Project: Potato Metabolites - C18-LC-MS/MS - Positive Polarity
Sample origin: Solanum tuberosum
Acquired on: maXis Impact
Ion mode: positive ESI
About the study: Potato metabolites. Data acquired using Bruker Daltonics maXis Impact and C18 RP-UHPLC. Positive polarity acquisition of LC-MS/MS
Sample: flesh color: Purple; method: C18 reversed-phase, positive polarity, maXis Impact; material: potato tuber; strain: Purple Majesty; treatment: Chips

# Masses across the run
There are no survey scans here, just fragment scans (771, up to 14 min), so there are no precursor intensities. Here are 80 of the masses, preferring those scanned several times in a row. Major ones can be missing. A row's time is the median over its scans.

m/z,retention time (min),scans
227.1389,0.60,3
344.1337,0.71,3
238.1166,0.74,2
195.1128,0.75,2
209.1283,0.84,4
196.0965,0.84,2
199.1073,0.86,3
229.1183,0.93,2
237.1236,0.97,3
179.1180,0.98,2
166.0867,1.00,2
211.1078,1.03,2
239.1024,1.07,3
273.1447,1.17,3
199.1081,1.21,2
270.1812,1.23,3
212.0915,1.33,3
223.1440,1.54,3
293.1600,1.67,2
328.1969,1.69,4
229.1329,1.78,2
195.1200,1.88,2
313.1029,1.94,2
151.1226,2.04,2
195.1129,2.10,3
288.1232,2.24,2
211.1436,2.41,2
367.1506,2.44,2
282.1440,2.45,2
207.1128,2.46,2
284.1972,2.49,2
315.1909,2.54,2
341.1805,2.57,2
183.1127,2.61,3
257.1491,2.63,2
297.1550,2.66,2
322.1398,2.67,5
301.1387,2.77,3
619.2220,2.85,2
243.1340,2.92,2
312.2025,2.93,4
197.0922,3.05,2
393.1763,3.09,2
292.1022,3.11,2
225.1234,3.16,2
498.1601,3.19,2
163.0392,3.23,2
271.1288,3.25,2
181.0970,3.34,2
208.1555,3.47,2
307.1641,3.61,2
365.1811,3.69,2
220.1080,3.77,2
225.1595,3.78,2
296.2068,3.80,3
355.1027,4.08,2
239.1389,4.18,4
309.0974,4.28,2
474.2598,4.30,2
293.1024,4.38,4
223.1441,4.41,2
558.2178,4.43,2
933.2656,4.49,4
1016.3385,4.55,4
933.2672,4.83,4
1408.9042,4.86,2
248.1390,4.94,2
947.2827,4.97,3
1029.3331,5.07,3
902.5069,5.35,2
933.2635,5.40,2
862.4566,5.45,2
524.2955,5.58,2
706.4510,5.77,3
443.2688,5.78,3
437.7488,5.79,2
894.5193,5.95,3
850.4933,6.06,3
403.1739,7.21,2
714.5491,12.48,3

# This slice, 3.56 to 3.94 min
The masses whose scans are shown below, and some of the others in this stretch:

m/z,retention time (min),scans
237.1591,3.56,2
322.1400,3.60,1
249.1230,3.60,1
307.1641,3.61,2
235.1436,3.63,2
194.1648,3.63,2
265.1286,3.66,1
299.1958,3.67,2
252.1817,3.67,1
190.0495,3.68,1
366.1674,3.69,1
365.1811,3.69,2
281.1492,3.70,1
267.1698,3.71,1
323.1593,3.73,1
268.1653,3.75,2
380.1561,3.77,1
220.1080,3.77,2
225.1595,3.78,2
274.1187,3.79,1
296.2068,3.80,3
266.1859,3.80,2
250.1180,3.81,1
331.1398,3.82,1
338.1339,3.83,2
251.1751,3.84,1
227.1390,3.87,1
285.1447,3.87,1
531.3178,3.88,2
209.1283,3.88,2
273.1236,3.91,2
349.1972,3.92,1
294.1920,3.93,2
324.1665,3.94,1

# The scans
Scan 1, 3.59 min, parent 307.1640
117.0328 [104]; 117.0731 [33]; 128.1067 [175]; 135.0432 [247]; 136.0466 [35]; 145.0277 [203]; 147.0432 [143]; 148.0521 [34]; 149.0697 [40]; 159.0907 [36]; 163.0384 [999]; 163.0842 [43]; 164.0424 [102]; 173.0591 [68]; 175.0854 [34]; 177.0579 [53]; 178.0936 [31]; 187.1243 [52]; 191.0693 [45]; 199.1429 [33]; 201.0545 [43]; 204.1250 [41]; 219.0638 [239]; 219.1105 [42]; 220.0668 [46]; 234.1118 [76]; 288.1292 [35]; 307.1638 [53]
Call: C16H23N2O4+; most likely C16H22N2O4 as [M+H]+. No structure assigned. Likely class: Cinnamic acids and derivatives.
Peak assignments: 117.0328 C8H5O+; 128.1067 C7H14NO+; 135.0432 C8H7O2+; 145.0277 C9H5O2+; 147.0432 C9H7O2+; 149.0697 C8H9N2O+; 163.0384 C9H7O3+; 173.0591 C11H9O2+; 191.0693 C11H11O3+; 219.0638 C12H11O4+; 234.1118 C13H16NO3+; 307.1638 C16H23N2O4+ precursor

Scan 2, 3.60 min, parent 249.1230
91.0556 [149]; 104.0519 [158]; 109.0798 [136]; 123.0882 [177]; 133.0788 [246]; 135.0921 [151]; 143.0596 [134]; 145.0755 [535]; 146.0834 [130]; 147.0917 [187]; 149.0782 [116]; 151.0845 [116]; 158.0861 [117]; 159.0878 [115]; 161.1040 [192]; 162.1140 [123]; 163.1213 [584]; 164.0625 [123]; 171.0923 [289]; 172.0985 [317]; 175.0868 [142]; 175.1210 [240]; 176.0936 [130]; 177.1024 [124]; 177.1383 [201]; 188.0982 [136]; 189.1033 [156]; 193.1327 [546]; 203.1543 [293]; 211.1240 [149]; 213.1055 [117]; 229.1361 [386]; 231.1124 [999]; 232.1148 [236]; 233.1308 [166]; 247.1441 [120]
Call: C13H17N2O3+; most likely C13H16N2O3 as [M+H]+. No structure assigned.
Peak assignments: 135.0921 C8H11N2+; 143.0596 C9H7N2+; 145.0755 C9H9N2+; 146.0834 C9H10N2+•; 147.0917 C9H11N2+; 162.1140 C10H14N2+•; 171.0923 C11H11N2+; 172.0985 C11H12N2+•; 175.0868 C10H11N2O+; 176.0936 C10H12N2O+•; 177.1024 C10H13N2O+; 177.1383 C11H17N2+; 189.1033 C11H13N2O+; 193.1327 C11H17N2O+; 231.1124 C13H15N2O2+

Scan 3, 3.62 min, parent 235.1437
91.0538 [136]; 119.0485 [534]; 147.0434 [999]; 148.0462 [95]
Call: Coumaroyl putrescin, C13H18N2O2, [M+H]+, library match (level 2). SMILES NCCCCNC(=O)C=Cc1ccc(O)cc1. Compound class: Phenylpropanoids and polyketides / Cinnamic acids and derivatives.
Peak assignments: 91.0538 C7H7+ benzyl/tropylium; 119.0485 C8H7O+ (piece *C=Cc1ccc(O)cc1); 147.0434 C9H7O2+ coumaroyl acylium

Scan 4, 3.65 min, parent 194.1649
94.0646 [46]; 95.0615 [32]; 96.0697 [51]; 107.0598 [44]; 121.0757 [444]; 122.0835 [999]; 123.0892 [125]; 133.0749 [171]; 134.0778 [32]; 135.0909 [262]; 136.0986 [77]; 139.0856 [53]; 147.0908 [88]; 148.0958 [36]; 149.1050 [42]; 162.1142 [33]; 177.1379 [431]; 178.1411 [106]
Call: C11H20N3+; most likely C11H19N3 as [M+H]+. No structure assigned.
Peak assignments: 94.0646 C6H8N+; 107.0598 C6H7N2+; 121.0757 C7H9N2+; 122.0835 C7H10N2+•; 135.0909 C8H11N2+; 177.1379 C11H17N2+

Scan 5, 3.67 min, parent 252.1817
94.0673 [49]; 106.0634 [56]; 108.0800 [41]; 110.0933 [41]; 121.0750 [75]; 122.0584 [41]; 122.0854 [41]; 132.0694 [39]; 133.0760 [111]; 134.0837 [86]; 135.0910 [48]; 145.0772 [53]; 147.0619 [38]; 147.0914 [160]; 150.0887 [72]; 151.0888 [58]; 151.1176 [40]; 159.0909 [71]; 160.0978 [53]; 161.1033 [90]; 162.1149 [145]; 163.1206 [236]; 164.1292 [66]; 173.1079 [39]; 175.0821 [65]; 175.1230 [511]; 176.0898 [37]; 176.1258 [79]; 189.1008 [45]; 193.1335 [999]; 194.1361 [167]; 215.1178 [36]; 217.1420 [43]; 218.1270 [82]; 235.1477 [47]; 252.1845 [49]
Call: C12H22N5O+; most likely C12H21N5O as [M+H]+. No structure assigned.
Peak assignments: 108.0800 C7H10N+; 121.0750 C7H9N2+; 133.0760 C8H9N2+; 135.0910 C8H11N2+; 147.0914 C9H11N2+; 159.0909 C10H11N2+; 162.1149 C10H14N2+•; 175.1230 C11H15N2+; 193.1335 C11H17N2O+; 252.1845 C12H22N5O+ precursor

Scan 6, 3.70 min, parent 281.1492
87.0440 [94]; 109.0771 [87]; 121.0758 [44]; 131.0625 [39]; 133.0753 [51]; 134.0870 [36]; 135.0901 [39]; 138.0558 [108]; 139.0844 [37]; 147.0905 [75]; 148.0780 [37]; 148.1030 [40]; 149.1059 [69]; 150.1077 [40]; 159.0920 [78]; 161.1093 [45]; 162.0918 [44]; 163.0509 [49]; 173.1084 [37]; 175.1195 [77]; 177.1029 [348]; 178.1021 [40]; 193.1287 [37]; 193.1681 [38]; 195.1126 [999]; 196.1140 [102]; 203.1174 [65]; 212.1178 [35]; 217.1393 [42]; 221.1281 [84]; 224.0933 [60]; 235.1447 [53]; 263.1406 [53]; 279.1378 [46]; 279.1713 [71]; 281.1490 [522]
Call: Best ion formula, uncertain: C14H21N2O4+.
Peak assignments: 87.0440 C4H7O2+; 109.0771 C6H9N2+; 121.0758 C7H9N2+; 133.0753 C8H9N2+; 138.0558 C7H8NO2+; 147.0905 C9H11N2+; 159.0920 C10H11N2+; 162.0918 C10H12NO+; 163.0509 C8H7N2O2+; 177.1029 C10H13N2O+; 195.1126 C10H15N2O2+; 203.1174 C12H15N2O+; 221.1281 C12H17N2O2+; 235.1447 C13H19N2O2+; 263.1406 C14H19N2O3+; 281.1490 C14H21N2O4+ precursor

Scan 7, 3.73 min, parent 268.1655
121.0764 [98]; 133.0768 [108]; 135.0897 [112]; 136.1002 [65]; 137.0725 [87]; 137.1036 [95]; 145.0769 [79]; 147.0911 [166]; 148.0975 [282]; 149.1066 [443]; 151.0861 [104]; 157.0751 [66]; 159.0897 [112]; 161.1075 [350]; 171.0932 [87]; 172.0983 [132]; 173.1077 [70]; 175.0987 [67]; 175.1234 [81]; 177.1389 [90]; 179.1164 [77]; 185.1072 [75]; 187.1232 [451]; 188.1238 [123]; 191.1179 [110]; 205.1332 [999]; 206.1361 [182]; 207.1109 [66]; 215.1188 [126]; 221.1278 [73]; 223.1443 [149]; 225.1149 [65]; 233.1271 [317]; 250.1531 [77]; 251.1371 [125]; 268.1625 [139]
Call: Best ion formula, uncertain: C13H22N3O3+.
Peak assignments: 121.0764 C7H9N2+; 133.0768 C8H9N2+; 145.0769 C9H9N2+; 147.0911 C9H11N2+; 148.0975 C6H14NO3+; 149.1066 C9H13N2+; 151.0861 C8H11N2O+; 157.0751 C10H9N2+; 161.1075 C10H13N2+; 172.0983 C11H12N2+•; 173.1077 C11H13N2+; 175.1234 C11H15N2+; 177.1389 C11H17N2+; 179.1164 C10H15N2O+; 185.1072 C12H13N2+; 187.1232 C12H15N2+; 191.1179 C11H15N2O+; 205.1332 C12H17N2O+; 215.1188 C13H15N2O+; 221.1278 C12H17N2O2+; 223.1443 C12H19N2O2+; 233.1271 C13H17N2O2+; 250.1531 C13H20N3O2+; 251.1371 C13H19N2O3+; 268.1625 C13H22N3O3+ precursor

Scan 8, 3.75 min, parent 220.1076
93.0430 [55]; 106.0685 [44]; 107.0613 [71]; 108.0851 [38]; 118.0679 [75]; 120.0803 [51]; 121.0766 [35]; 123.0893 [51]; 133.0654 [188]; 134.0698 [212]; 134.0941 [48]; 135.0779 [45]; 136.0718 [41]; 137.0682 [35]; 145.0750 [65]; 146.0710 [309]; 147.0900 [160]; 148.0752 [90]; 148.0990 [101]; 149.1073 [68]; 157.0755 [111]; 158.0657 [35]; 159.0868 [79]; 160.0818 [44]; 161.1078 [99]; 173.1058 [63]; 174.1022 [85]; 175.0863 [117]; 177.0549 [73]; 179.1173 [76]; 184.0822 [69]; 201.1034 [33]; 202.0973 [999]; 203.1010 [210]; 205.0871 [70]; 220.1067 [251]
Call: C11H14N3O2+; most likely C11H13N3O2 as [M+H]+. No structure assigned.
Peak assignments: 107.0613 C6H7N2+; 120.0803 C8H10N+; 133.0654 C9H9O+; 145.0750 C9H9N2+; 146.0710 C8H8N3+; 148.0990 C9H12N2+•; 149.1073 C9H13N2+; 157.0755 C10H9N2+; 161.1078 C10H13N2+; 174.1022 C10H12N3+; 175.0863 C10H11N2O+; 202.0973 C11H12N3O+; 220.1067 C11H14N3O2+ precursor

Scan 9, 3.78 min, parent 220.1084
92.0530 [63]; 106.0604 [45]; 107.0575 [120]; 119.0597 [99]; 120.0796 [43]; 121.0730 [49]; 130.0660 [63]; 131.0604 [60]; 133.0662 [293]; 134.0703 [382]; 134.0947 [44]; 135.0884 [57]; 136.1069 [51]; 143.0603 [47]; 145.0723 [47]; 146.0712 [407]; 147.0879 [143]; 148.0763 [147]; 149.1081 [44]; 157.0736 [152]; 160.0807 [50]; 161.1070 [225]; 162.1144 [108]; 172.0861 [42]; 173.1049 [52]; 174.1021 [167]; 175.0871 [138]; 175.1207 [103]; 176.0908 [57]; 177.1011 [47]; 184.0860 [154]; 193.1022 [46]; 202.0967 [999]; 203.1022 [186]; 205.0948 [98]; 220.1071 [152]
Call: C11H14N3O2+; most likely C11H13N3O2 as [M+H]+. No structure assigned.
Peak assignments: 119.0597 C7H7N2+; 120.0796 C8H10N+; 130.0660 C9H8N+; 131.0604 C8H7N2+; 134.0703 C7H8N3+; 143.0603 C9H7N2+; 146.0712 C8H8N3+; 148.0763 C9H10NO+; 149.1081 C9H13N2+; 161.1070 C10H13N2+; 162.1144 C10H14N2+•; 172.0861 C10H10N3+; 174.1021 C10H12N3+; 175.0871 C10H11N2O+; 177.1011 C10H13N2O+; 184.0860 C11H10N3+; 202.0967 C11H12N3O+; 220.1071 C11H14N3O2+ precursor

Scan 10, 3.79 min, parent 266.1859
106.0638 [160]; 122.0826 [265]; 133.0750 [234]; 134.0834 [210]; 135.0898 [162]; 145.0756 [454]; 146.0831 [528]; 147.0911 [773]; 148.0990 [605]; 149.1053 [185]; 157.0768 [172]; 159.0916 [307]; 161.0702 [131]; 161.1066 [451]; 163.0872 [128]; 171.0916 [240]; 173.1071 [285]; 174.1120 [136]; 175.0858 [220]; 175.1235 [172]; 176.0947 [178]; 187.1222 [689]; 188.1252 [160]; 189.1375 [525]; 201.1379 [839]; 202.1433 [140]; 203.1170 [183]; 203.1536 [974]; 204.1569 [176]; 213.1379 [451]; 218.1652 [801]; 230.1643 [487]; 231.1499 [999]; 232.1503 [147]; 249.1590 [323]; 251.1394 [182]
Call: Best ion formula, uncertain: C14H24N3O2+.
Peak assignments: 106.0638 C7H8N+; 122.0826 C7H10N2+•; 133.0750 C8H9N2+; 134.0834 C8H10N2+•; 145.0756 C9H9N2+; 146.0831 C9H10N2+•; 147.0911 C9H11N2+; 148.0990 C9H12N2+•; 161.1066 C10H13N2+; 163.0872 C9H11N2O+; 171.0916 C11H11N2+; 173.1071 C11H13N2+; 175.1235 C11H15N2+; 176.0947 C10H12N2O+•; 187.1222 C12H15N2+; 189.1375 C12H17N2+; 201.1379 C13H17N2+; 203.1170 C12H15N2O+; 203.1536 C13H19N2+; 213.1379 C14H17N2+; 218.1652 C13H20N3+; 230.1643 C14H20N3+; 231.1499 C14H19N2O+; 249.1590 C14H21N2O2+

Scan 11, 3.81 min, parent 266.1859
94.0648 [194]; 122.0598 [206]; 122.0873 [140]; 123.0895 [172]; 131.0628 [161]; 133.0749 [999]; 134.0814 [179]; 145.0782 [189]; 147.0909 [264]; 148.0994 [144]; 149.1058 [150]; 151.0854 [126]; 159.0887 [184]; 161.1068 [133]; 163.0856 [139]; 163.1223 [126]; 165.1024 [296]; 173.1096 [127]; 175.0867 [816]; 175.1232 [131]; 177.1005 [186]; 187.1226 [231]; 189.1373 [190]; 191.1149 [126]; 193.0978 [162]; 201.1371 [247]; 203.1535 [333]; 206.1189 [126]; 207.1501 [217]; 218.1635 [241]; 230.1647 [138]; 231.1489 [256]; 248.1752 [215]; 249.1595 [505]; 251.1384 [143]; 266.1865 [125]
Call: Best ion formula, uncertain: C14H24N3O2+.
Peak assignments: 94.0648 C6H8N+; 122.0598 C7H8NO+; 133.0749 C8H9N2+; 147.0909 C9H11N2+; 148.0994 C9H12N2+•; 151.0854 C8H11N2O+; 161.1068 C10H13N2+; 163.0856 C9H11N2O+; 163.1223 C10H15N2+; 165.1024 C9H13N2O+; 175.1232 C11H15N2+; 187.1226 C12H15N2+; 189.1373 C12H17N2+; 193.0978 C10H13N2O2+; 201.1371 C13H17N2+; 203.1535 C13H19N2+; 206.1189 C12H16NO2+; 207.1501 C12H19N2O+; 218.1635 C13H20N3+; 230.1647 C14H20N3+; 231.1489 C14H19N2O+; 248.1752 C14H22N3O+; 249.1595 C14H21N2O2+; 266.1865 C14H24N3O2+ precursor

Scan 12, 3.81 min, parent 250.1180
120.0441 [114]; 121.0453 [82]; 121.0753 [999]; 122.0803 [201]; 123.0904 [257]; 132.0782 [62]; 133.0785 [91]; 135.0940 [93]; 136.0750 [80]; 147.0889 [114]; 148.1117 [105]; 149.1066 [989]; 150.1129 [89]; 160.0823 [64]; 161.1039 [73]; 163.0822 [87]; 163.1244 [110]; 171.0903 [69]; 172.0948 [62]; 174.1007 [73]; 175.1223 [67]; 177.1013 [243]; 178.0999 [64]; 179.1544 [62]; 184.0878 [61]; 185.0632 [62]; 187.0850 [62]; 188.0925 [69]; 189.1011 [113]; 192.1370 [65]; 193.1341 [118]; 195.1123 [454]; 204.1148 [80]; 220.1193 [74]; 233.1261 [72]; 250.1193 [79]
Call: Best ion formula, uncertain: C12H16N3O3+.
Peak assignments: 120.0441 C7H6NO+; 121.0753 C7H9N2+; 123.0904 C7H11N2+; 136.0750 C8H10NO+; 148.1117 C10H14N+; 149.1066 C9H13N2+; 171.0903 C11H11N2+; 175.1223 C11H15N2+; 177.1013 C10H13N2O+; 184.0878 C11H10N3+; 187.0850 C11H11N2O+; 189.1011 C11H13N2O+; 195.1123 C10H15N2O2+; 250.1193 C12H16N3O3+ precursor

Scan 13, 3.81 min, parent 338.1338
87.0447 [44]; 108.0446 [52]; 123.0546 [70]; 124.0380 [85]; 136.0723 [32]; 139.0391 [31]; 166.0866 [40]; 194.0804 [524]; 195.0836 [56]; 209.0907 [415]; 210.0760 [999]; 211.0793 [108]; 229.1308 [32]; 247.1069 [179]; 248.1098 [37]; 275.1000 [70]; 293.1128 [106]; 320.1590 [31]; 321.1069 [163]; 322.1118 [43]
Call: Composition C15H20N3O6+; not identified further. Likely class: Carboxylic acids and derivatives.
Peak assignments: 87.0447 C4H7O2+; 108.0446 C6H6NO+; 123.0546 C6H7N2O+; 124.0380 C6H6NO2+; 194.0804 C10H12NO3+; 209.0907 C10H13N2O3+; 210.0760 C10H12NO4+; 247.1069 C13H15N2O3+; 293.1128 C14H17N2O5+; 321.1069 C15H17N2O6+

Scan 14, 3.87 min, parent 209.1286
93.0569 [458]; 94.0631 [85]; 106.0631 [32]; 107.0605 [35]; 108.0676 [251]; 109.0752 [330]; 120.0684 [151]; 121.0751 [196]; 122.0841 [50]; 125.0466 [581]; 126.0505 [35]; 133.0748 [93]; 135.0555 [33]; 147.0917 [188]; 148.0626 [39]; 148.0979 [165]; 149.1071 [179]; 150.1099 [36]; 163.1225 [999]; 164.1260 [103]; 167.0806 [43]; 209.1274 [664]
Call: Composition C11H17N2O2+; not identified further. Likely class: Carboxylic acids and derivatives.
Peak assignments: 93.0569 C6H7N+•; 108.0676 C6H8N2+•; 109.0752 C6H9N2+; 120.0684 C7H8N2+•; 121.0751 C7H9N2+; 125.0466 C6H7NO2+•; 133.0748 C8H9N2+; 147.0917 C9H11N2+; 149.1071 C9H13N2+; 163.1225 C10H15N2+; 167.0806 C8H11N2O2+; 209.1274 C11H17N2O2+ precursor

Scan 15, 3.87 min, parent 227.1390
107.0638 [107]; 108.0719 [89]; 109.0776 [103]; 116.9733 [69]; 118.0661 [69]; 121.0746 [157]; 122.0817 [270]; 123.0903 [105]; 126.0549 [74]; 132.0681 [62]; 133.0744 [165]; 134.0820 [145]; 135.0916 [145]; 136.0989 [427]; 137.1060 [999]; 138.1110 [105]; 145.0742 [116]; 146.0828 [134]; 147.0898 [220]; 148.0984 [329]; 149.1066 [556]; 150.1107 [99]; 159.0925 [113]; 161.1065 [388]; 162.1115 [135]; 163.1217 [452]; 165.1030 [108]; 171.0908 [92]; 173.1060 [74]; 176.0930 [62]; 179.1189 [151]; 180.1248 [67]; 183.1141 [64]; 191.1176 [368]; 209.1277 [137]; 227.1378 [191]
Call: Composition C11H19N2O3+; not identified further. Likely class: Diazines.
Peak assignments: 118.0661 C8H8N+; 122.0817 C4H12NO3+; 126.0549 C6H8NO2+; 134.0820 C5H12NO3+; 135.0916 C8H11N2+; 136.0989 C8H12N2+•; 137.1060 C8H13N2+; 146.0828 C9H10N2+•; 148.0984 C9H12N2+•; 149.1066 C9H13N2+; 159.0925 C10H11N2+; 161.1065 C10H13N2+; 163.1217 C10H15N2+; 165.1030 C9H13N2O+; 173.1060 C11H13N2+; 179.1189 C10H15N2O+; 191.1176 C11H15N2O+; 209.1277 C11H17N2O2+; 227.1378 C11H19N2O3+ precursor

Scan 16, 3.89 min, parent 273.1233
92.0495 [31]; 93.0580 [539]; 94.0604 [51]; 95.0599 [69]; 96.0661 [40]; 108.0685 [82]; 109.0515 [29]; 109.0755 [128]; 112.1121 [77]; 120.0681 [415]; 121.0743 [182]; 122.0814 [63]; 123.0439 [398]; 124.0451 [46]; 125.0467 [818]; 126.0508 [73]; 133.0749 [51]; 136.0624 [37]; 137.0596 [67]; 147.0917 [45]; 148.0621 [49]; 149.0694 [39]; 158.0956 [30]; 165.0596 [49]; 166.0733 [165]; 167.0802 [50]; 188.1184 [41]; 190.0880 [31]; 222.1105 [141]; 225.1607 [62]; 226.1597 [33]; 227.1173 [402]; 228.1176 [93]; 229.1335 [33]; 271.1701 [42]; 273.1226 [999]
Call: C15H17N2O3+; most likely C15H16N2O3 as [M+H]+. No structure assigned.
Peak assignments: 93.0580 C6H7N+•; 108.0685 C6H8N2+•; 109.0755 C6H9N2+; 120.0681 C7H8N2+•; 123.0439 C7H7O2+; 125.0467 C6H7NO2+•; 133.0749 C8H9N2+; 137.0596 C8H9O2+; 147.0917 C9H11N2+; 166.0733 C8H10N2O2+•; 167.0802 C8H11N2O2+; 227.1173 C14H15N2O+; 229.1335 C14H17N2O+; 273.1226 C15H17N2O3+ precursor

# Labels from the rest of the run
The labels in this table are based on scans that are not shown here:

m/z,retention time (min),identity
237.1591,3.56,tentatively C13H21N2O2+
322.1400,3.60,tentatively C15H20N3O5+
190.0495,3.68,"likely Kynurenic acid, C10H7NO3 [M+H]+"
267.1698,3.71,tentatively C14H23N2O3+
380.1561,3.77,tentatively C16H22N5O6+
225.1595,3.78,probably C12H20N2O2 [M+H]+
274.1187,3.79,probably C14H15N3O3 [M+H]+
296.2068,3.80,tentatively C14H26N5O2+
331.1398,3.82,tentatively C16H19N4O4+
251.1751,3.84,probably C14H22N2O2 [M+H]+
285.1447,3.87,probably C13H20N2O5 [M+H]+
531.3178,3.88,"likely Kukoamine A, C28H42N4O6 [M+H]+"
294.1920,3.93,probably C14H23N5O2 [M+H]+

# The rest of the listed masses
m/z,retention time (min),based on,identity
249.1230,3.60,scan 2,probably C13H16N2O3 [M+H]+
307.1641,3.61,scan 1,probably C16H22N2O4 [M+H]+
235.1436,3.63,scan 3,"putatively Coumaroyl putrescin, C13H18N2O2 [M+H]+"
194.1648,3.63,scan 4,probably C11H19N3 [M+H]+
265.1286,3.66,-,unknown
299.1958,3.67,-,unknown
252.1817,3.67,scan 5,probably C12H21N5O [M+H]+
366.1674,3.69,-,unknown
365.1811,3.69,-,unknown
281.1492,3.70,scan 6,tentatively C14H21N2O4+
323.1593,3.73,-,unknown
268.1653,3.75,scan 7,tentatively C13H22N3O3+
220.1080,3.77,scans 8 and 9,probably C11H13N3O2 [M+H]+
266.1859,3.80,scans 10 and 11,tentatively C14H24N3O2+
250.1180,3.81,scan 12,tentatively C12H16N3O3+
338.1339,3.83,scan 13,C15H20N3O6+
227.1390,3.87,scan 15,C11H19N2O3+
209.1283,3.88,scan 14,C11H17N2O2+
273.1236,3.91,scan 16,probably C15H16N2O3 [M+H]+
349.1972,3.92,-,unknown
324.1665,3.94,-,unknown